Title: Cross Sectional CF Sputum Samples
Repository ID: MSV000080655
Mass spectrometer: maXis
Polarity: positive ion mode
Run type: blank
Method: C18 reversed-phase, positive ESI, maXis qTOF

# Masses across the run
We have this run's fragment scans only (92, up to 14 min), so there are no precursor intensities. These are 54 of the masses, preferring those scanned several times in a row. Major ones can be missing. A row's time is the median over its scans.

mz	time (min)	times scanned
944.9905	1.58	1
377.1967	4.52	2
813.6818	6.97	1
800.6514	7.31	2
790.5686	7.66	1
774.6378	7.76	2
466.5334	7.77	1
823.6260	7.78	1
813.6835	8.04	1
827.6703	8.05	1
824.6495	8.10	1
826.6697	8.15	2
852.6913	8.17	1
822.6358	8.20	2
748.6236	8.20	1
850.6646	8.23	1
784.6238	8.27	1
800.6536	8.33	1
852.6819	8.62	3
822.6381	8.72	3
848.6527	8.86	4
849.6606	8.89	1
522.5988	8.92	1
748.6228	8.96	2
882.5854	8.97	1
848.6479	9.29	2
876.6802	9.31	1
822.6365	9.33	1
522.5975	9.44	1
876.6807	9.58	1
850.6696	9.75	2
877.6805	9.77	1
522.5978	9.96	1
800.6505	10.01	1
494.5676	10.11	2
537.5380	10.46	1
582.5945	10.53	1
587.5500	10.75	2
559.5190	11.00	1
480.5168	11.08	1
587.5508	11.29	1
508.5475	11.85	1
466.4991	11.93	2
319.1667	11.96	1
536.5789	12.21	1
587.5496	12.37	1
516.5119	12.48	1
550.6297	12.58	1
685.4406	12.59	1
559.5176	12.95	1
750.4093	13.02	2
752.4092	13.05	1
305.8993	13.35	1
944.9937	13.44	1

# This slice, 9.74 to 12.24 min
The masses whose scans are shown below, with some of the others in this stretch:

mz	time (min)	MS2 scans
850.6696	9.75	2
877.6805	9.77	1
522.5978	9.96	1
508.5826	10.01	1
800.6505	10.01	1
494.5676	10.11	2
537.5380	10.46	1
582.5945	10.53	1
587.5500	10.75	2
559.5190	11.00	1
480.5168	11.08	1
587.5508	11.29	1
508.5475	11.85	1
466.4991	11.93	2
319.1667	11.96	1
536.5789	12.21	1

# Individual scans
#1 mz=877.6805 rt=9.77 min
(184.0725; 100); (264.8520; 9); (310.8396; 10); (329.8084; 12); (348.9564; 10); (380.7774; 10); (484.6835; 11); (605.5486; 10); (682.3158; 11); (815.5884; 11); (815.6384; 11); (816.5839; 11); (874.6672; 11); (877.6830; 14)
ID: Tentatively the lipid SM 46:6;O3 (C51H93N2O7P, [M+H]+).
Peak assignments: 877.6830 = C51H94N2O7P+ (precursor); 815.6384 = C49H88N2O5P+

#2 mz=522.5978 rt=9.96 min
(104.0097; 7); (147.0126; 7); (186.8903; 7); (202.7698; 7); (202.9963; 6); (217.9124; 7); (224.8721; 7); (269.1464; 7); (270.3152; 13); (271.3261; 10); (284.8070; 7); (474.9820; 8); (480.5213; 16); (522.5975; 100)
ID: Best ion formula, uncertain: C36H76N+.

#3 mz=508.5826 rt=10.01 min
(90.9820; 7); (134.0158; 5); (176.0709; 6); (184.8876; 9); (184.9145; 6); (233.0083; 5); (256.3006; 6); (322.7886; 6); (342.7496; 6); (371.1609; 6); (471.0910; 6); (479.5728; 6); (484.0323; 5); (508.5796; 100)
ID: Best ion formula, uncertain: C35H74N+. A better scan would help confirm this.

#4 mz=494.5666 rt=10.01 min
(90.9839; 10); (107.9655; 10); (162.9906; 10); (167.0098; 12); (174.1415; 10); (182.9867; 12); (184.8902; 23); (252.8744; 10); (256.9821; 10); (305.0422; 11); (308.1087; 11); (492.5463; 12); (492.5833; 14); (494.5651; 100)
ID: Best ion formula, uncertain: C34H72N+. A better scan would help confirm this.

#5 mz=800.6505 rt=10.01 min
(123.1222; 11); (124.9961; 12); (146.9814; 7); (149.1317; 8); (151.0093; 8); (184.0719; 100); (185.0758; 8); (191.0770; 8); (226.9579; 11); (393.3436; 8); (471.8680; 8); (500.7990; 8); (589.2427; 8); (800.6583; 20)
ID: Best ion formula, uncertain: C46H91NO7P+. Class: Glycerophospholipids.
Peak assignments: 800.6583 = C46H91NO7P+ (precursor); 149.1317 = C11H17+

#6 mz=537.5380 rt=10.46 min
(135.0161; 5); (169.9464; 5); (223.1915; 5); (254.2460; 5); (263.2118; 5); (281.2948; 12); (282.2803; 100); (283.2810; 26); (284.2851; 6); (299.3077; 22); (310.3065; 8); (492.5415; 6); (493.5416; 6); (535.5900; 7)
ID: C34H69N2O2+; most likely C34H68N2O2 as [M+H]+. No structure assigned. A better scan would help confirm this.
Peak assignments: 299.3077 = C18H39N2O+; 282.2803 = C18H36NO+; 281.2948 = C18H37N2+; 254.2460 = C16H32NO+
Candidates for C34H68N2O2 [M+H]+, with the chance of each: N-[2-(hexadecanoylamino)ethyl]hexadecanamide, CCCCCCCCCCCCCCCC(=O)NCCNC(=O)CCCCCCCCCCCCCCC: 0.27; 2-hexyl-N-[2-(2-hexyldecanoylamino)ethyl]decanamide, CCCCCCCCC(CCCCCC)C(=O)NCCNC(=O)C(CCCCCC)CCCCCCCC: 0.03; something else: 0.70

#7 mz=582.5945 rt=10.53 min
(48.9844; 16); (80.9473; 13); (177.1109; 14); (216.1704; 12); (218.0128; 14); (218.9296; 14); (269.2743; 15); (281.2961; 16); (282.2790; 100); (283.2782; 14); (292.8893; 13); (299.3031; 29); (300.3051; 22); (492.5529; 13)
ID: Best ion formula, uncertain: C36H76N3O2+. Another ion of the same compound would help confirm this. Some main peaks are unassigned, so the spectrum may be mixed.

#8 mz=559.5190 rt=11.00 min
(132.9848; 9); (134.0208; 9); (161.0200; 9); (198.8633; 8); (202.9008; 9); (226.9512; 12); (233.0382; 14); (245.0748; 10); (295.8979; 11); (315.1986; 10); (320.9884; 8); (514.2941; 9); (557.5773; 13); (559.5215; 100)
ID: Best ion formula, uncertain: C34H68N2NaO2+. Another ion of the same compound would help confirm this.

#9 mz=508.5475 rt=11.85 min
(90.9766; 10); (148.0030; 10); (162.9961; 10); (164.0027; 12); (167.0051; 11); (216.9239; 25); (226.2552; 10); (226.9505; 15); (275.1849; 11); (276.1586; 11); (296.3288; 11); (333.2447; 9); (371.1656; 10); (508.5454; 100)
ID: Best ion formula, uncertain: C34H70NO+. A better scan would help confirm this.

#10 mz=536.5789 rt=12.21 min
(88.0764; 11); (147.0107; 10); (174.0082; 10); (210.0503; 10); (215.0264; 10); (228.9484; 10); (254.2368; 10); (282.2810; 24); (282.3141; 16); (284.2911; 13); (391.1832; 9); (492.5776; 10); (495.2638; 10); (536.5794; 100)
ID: Best ion formula, uncertain: C36H74NO+. A better scan would help confirm this.

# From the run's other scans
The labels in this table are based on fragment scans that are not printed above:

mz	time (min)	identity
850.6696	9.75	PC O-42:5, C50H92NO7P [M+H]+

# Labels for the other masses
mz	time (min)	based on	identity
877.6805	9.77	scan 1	tentatively SM 46:6;O3, C51H93N2O7P [M+H]+
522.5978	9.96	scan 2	tentatively C36H76N+
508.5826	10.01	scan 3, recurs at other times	tentatively C35H74N+ (perhaps background, or a peak's tail)
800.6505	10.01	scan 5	tentatively C46H91NO7P+
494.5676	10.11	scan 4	tentatively C34H72N+
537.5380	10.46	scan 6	probably C34H68N2O2 [M+H]+
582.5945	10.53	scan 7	tentatively C36H76N3O2+ (the spectrum may be mixed)
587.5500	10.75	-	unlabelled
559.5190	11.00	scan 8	tentatively C34H68N2NaO2+
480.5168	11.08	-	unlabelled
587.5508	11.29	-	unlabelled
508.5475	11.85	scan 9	tentatively C34H70NO+
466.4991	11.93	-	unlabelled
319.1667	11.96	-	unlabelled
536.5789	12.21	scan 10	tentatively C36H74NO+